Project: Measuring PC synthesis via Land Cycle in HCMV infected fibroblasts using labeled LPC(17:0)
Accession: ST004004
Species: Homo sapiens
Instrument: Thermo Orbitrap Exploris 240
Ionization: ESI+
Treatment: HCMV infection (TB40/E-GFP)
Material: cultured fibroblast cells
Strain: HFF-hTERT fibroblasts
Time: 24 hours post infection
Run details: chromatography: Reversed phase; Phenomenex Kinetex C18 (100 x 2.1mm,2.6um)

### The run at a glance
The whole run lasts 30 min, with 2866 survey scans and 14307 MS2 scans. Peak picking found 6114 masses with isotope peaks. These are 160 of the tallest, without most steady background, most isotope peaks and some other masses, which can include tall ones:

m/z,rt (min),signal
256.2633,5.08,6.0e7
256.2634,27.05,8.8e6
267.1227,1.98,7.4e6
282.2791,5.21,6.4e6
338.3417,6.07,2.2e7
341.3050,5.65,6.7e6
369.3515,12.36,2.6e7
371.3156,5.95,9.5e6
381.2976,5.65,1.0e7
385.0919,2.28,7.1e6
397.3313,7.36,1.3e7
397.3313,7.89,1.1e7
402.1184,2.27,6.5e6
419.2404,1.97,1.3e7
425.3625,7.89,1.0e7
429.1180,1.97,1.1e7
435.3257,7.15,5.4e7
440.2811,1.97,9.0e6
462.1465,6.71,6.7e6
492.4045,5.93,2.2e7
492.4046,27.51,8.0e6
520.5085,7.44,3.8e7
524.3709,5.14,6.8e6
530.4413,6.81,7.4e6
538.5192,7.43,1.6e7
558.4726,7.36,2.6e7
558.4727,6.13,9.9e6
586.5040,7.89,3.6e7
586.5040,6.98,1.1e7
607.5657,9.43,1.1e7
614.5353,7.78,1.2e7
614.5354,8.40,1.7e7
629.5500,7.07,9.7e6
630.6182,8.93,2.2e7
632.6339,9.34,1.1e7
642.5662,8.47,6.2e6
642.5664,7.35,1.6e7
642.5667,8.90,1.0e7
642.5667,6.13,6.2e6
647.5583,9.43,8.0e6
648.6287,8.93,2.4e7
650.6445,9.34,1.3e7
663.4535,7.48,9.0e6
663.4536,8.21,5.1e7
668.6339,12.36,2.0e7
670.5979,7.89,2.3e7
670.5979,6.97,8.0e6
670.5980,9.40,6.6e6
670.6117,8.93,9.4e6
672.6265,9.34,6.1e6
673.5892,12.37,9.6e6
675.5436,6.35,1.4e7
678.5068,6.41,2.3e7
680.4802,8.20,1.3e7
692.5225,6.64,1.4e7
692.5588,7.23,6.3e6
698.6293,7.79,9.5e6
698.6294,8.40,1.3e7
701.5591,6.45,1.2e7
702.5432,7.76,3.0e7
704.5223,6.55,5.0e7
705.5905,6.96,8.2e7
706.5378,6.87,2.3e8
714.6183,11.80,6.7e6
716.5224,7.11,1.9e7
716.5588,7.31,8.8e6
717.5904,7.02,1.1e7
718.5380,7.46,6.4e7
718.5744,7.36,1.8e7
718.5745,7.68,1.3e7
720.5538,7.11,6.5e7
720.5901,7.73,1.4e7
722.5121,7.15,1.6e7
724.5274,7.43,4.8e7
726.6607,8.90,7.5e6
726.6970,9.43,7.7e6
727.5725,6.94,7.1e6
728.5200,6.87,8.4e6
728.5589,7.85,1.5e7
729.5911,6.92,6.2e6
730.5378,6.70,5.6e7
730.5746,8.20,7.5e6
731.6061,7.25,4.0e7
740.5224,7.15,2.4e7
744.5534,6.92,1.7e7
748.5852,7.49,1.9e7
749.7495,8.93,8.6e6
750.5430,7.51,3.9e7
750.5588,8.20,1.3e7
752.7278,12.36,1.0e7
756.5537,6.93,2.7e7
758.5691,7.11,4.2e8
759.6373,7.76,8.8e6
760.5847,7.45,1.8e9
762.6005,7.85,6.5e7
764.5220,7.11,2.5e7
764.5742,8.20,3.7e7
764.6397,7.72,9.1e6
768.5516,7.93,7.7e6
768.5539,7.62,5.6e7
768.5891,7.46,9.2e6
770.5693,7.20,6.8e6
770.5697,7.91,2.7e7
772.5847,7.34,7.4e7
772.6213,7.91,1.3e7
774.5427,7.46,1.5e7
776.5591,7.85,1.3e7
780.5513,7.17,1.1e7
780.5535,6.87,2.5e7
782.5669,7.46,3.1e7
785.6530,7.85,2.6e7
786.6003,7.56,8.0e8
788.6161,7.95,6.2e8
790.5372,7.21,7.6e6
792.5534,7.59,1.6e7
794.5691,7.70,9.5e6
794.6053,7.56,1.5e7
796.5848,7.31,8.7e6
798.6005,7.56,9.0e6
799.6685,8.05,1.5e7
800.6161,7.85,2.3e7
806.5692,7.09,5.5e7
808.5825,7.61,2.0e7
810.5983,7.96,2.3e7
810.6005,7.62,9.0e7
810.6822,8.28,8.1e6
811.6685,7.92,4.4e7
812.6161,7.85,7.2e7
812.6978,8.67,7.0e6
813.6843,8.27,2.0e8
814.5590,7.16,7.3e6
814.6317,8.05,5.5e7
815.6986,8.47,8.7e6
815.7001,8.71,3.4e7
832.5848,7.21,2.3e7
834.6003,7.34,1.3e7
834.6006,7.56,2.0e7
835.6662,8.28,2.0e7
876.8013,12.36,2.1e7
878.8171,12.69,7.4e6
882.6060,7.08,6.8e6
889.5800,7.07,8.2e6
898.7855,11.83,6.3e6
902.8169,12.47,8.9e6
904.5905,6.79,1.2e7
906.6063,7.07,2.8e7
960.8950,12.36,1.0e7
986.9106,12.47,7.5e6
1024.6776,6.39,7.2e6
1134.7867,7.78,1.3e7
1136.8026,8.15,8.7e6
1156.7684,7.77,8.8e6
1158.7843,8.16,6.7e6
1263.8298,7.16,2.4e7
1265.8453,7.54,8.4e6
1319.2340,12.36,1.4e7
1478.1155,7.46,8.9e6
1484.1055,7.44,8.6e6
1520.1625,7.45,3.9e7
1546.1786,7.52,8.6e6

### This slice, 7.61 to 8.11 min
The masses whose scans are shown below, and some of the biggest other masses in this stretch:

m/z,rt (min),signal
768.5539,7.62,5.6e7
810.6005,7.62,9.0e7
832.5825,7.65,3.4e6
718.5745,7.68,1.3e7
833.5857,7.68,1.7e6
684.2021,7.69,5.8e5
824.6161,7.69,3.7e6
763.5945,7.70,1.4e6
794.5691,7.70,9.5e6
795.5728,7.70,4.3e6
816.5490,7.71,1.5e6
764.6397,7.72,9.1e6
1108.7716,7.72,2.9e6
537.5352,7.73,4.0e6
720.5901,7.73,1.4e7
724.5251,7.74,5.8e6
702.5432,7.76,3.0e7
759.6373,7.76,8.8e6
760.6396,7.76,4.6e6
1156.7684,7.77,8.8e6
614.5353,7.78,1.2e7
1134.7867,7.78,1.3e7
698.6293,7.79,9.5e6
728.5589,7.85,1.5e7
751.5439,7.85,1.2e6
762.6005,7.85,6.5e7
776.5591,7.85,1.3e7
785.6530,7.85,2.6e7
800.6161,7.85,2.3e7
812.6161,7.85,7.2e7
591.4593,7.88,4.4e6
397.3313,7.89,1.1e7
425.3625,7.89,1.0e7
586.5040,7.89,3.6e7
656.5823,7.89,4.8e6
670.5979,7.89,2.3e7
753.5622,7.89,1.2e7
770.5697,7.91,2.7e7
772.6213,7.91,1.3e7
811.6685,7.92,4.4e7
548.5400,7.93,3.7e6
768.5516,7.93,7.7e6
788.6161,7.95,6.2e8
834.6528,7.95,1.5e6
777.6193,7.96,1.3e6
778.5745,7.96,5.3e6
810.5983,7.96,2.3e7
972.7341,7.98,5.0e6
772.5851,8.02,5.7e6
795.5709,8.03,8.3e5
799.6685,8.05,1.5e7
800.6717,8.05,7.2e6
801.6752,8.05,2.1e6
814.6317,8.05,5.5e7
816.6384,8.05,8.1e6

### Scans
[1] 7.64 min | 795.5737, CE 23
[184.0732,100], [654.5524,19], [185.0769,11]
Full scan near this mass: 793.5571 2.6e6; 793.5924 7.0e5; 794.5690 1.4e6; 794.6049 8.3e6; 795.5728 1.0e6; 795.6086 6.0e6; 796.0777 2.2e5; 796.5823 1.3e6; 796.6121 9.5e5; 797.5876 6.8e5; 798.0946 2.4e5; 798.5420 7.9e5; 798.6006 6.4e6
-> The ion is C45H81NO8P+. Class: Glycerophospholipids. What was isolated is the M+1 isotope of that ion. The spectrum may be mixed.

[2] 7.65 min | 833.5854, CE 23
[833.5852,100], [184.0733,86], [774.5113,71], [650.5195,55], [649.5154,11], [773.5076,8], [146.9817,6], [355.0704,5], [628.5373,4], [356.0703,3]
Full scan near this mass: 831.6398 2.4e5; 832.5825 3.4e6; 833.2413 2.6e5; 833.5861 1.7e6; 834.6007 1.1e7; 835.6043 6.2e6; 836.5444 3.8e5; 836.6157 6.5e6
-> Ion formula probably C46H84NNaO8P+. Class: Glycerophospholipids. What was isolated is the M+1 isotope of that ion.

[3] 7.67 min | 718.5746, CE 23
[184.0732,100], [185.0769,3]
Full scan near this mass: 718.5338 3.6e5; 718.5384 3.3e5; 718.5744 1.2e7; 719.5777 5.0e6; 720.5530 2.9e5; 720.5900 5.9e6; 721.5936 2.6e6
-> C40H81NO7P+; most likely C40H80NO7P as [M+H]+. No structure assigned. Class: Glycerophospholipids.
Peak assignments: 184.0732 = C5H15NO4P+

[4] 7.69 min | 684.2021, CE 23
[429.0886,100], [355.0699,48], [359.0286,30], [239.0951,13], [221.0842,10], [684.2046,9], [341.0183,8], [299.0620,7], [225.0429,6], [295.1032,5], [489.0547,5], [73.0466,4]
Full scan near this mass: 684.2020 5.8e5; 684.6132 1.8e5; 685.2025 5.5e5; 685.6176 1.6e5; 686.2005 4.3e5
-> Likely siloxane background ion.

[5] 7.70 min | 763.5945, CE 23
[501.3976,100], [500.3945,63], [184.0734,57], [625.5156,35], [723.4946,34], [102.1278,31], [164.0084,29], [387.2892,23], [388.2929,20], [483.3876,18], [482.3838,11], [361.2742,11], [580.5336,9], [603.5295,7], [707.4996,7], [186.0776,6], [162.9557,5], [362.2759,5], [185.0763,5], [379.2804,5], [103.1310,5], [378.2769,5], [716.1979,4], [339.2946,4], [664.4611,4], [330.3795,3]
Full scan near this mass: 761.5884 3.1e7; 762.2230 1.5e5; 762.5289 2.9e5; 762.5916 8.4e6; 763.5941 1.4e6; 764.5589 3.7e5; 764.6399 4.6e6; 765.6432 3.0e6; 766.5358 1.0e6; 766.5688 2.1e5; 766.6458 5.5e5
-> Ion formula probably C41H84N2O8P+. This ion alone may not settle the call.

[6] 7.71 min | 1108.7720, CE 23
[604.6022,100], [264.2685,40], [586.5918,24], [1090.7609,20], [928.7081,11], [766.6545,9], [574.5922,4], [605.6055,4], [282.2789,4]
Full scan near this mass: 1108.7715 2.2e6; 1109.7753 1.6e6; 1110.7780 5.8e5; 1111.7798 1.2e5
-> The ion is C58H110NO18+. Some main peaks are unassigned, so the spectrum may be mixed.

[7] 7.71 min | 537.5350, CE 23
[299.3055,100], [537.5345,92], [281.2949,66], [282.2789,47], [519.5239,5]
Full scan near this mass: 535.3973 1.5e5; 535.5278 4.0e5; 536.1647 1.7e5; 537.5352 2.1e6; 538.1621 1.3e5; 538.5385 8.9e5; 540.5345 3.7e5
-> Tentatively N-[2-(hexadecanoylamino)ethyl]hexadecanamide, CCCCCCCCCCCCCCCC(=O)NCCNC(=O)CCCCCCCCCCCCCCC or a related isomer (C34H68N2O2, [M+H]+). Class: Fatty Acyls.
Peak assignments: 281.2949 = C18H37N2+; 282.2789 = C18H36NO+; 299.3055 = C18H39N2O+; 519.5239 = C34H67N2O+ (H2O lost); 537.5345 = C34H69N2O2+ (precursor)
Candidates for C34H68N2O2 [M+H]+, with the chance of each: N-[2-(hexadecanoylamino)ethyl]hexadecanamide, CCCCCCCCCCCCCCCC(=O)NCCNC(=O)CCCCCCCCCCCCCCC: 0.38; 2-hexyl-N-[2-(2-hexyldecanoylamino)ethyl]decanamide, CCCCCCCCC(CCCCCC)C(=O)NCCNC(=O)C(CCCCCC)CCCCCCCC: 0.03; none of these: 0.59

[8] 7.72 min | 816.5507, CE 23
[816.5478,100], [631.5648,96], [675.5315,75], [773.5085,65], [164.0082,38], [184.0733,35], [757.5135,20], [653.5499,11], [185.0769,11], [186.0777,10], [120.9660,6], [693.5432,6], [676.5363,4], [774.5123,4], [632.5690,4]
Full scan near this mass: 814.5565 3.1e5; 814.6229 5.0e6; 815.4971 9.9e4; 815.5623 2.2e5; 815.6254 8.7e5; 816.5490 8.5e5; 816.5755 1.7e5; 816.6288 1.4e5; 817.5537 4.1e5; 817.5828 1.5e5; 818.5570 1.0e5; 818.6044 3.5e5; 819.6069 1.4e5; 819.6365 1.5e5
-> Ion formula probably C45H80NNaO8P+. Class: Glycerophospholipids.
Peak assignments: 164.0082 = C2H8NNaO4P+; 653.5499 = C43H73O4+ (C2H7NNaO4P lost); 675.5315 = C43H72NaO4+ (C2H8NO4P lost); 757.5135 = C43H75NaO7P+ (C2H5NO lost); 773.5085 = C43H75NaO8P+ (C2H5N lost); 816.5478 = C45H80NNaO8P+ (precursor)

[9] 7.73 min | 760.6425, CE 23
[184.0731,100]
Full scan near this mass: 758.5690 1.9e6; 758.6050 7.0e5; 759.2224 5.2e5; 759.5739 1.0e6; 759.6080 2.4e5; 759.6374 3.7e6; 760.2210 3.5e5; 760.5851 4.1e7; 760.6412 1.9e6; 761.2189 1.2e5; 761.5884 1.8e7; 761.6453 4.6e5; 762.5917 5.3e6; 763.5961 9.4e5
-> Lipid SM 38:1;O2 (C43H87N2O6P, [M+H]+); chains and positions are not fixed. What was isolated is the M+1 isotope of that ion. The spectrum may be mixed.

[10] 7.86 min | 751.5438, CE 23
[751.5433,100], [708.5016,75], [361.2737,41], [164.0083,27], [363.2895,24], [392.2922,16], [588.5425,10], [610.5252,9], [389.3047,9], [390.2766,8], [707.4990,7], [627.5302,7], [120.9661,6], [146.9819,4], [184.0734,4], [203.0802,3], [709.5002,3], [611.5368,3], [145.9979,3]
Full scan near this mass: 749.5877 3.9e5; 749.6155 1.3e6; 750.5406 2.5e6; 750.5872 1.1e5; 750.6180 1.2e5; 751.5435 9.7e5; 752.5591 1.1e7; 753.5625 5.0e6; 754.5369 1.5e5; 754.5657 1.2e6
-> Ion formula probably C41H78NNaO7P+. Class: Glycerophospholipids. What was isolated is the M+1 isotope of that ion.

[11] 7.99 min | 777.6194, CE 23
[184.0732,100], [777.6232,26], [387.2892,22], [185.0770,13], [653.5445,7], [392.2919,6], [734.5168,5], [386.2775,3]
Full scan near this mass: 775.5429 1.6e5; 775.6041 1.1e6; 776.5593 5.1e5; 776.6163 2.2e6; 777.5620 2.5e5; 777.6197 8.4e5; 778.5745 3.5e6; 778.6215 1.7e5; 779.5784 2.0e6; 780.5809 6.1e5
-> Lipid PC 35:0 (C43H86NO8P, [M+H]+); chains and positions are not fixed. What was isolated is the M+1 isotope of that ion.

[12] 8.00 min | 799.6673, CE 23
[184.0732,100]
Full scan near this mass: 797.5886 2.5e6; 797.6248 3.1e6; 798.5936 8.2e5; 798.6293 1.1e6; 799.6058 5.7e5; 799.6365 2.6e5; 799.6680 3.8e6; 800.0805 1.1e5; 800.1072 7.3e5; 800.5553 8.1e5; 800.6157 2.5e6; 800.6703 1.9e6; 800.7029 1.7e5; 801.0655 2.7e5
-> C46H92N2O6P+; most likely C46H91N2O6P as [M+H]+. No structure assigned.
Peak assignments: 184.0732 = C5H15NO4P+

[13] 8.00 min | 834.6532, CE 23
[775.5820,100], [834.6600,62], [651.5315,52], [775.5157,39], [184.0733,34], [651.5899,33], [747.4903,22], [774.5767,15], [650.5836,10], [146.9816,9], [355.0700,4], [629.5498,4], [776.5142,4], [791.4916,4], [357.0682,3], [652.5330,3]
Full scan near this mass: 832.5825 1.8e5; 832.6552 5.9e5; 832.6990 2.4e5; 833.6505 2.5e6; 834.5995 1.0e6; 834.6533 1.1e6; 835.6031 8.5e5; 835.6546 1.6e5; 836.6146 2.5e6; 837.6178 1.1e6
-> The ion is C47H91N2NaO6P+. What was isolated is the M+1 isotope of that ion.

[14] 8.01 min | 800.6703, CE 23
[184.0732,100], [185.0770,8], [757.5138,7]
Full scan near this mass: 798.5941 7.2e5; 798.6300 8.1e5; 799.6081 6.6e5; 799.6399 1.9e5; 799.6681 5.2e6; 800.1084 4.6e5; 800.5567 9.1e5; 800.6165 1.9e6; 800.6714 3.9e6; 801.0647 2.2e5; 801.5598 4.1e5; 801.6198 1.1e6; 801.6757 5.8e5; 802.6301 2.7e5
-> Lipid SM 41:2;O2 (C46H91N2O6P, [M+H]+); chains and positions are not fixed. What was isolated is the M+1 isotope of that ion.

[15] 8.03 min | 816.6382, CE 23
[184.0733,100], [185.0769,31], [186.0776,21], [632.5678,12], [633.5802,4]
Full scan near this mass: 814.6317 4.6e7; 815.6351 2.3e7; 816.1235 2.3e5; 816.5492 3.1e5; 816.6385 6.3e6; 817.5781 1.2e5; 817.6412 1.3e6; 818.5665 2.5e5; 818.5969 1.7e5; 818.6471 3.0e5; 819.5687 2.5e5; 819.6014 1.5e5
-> Probably PC 38:2, C46H88NO8P, as [M+H]+. What was isolated is the M+2 isotope of that ion.

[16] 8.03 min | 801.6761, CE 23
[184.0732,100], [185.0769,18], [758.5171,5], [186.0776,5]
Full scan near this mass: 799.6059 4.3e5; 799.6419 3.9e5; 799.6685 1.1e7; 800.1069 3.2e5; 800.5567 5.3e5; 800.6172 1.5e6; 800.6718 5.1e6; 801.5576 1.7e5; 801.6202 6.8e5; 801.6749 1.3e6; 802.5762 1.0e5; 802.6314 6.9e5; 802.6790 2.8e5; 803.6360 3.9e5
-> Lipid SM 41:2;O2 (C46H91N2O6P, [M+H]+); chains and positions are not fixed. What was isolated is the M+2 isotope of that ion.

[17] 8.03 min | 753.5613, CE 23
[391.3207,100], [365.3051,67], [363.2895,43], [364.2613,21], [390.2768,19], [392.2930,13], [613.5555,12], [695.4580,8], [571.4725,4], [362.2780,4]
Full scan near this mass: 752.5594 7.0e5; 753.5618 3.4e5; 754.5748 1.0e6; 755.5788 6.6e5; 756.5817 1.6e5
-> Ion formula probably C43H79NO7P+. What was isolated is the M+1 isotope of that ion.

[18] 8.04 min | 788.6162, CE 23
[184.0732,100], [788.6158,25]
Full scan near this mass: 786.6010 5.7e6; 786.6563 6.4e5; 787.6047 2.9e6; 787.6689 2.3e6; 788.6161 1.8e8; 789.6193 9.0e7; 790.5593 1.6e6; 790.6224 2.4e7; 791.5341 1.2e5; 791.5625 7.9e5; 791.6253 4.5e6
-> Probably PC 36:1, C44H86NO8P, as [M+H]+. A better scan would help confirm this.
Peak assignments: 184.0732 = C5H15NO4P+; 788.6158 = C44H87NO8P+ (precursor)

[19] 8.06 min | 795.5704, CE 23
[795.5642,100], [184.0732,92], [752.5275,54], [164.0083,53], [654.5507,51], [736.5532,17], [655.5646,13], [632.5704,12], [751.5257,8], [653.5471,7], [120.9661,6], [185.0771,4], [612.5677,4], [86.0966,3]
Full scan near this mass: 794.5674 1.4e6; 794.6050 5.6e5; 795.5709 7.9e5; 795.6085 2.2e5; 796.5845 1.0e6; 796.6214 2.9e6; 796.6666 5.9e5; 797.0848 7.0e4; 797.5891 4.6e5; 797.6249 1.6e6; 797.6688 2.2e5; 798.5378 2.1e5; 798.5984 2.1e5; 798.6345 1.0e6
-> The ion is C45H81NO8P+. Class: Glycerophospholipids. What was isolated is the M+1 isotope of that ion.

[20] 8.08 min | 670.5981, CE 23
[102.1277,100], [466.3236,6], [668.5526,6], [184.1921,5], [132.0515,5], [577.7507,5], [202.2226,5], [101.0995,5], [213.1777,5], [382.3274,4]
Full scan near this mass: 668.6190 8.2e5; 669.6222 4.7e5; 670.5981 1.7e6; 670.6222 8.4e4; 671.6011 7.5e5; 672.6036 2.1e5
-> The ion is C40H80NO6+. Class: Glycerolipids. A better scan would help confirm this.

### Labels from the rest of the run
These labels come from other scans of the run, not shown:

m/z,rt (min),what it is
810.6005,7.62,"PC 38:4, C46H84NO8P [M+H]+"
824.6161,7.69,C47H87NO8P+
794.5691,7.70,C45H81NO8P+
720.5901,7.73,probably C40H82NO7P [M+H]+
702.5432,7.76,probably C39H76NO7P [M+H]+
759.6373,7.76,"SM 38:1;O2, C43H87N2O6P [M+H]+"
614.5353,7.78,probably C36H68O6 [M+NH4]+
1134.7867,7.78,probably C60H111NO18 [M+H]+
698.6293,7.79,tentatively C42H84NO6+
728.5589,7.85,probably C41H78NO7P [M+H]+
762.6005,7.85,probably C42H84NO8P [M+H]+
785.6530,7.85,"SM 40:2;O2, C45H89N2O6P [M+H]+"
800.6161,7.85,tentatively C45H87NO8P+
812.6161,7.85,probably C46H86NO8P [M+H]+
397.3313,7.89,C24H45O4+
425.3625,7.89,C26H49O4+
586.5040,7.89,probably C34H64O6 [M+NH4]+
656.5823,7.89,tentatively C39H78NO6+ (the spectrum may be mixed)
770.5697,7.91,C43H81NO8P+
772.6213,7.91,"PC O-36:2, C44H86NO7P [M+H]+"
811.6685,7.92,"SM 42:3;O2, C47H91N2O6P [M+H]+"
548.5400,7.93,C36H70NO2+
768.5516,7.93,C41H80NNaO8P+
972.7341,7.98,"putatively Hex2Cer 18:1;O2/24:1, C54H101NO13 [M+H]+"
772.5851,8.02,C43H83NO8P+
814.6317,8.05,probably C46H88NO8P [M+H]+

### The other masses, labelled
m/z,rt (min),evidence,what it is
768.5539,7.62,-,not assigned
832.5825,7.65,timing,probably [M+Na]+ of the molecule that gives 810.6005 (PC 38:4)
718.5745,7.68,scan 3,probably C40H80NO7P [M+H]+
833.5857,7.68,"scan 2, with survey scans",probably an isotope peak of 832.5825
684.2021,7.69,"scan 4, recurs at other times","probably a siloxane background ion (perhaps background, or a peak's tail)"
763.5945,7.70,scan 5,tentatively C41H84N2O8P+
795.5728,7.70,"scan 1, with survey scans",probably an isotope peak of 794.5691
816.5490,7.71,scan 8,tentatively C45H80NNaO8P+
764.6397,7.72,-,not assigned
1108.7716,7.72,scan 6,probably C58H110NO18+ (the spectrum may be mixed)
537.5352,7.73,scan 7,"tentatively N-[2-(hexadecanoylamino)ethyl]hexadecanamide or an isomer, C34H68N2O2 [M+H]+, usually a lab contaminant"
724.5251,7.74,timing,probably [M+Na]+ of the molecule that gives 702.5432 (C39H76NO7P)
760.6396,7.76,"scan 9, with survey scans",probably an isotope peak of 759.6373
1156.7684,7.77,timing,probably [M+Na]+ of the molecule that gives 1134.7867 (C60H111NO18)
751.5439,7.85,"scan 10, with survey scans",probably an isotope peak of 750.5406
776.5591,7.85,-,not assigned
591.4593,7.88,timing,probably [M+Na]+ of the molecule that gives 586.5040 (C34H64O6)
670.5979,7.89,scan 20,probably C40H80NO6+
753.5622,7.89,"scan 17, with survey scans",probably an isotope peak of 752.5590
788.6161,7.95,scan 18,"likely PC 36:1, C44H86NO8P [M+H]+"
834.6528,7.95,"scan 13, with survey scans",probably an isotope peak of 833.6503
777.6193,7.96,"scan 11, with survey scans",probably an isotope peak of 776.6161
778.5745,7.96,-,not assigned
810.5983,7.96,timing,probably [M+Na]+ of the molecule that gives 788.6161 (likely PC 36:1)
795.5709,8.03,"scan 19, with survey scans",probably an isotope peak of 794.5672
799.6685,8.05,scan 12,probably C46H91N2O6P [M+H]+
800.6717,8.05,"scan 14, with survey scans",probably an isotope peak of 799.6685
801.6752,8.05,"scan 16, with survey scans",probably an isotope peak of 799.6685
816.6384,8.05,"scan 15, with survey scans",probably an isotope peak of 814.6317

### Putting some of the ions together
- At 7.62 min, 2 masses probably come from one molecule, PC 38:4 (C46H84NO8P): 810.6005 [M+H]+ and 832.5825 [M+Na]+.
- At 7.76 min, 2 masses probably come from one molecule, C39H76NO7P: 702.5432 [M+H]+ and 724.5251 [M+Na]+.
- At 7.78 min, 2 masses probably come from one molecule, C60H111NO18: 1134.7867 [M+H]+ and 1156.7684 [M+Na]+.
- At 7.89 min, 2 masses probably come from one molecule, C34H64O6: 586.5040 [M+NH4]+ and 591.4593 [M+Na]+.
- At 7.95 min, 2 masses probably come from one molecule, likely PC 36:1 (C44H86NO8P): 788.6161 [M+H]+ and 810.5983 [M+Na]+.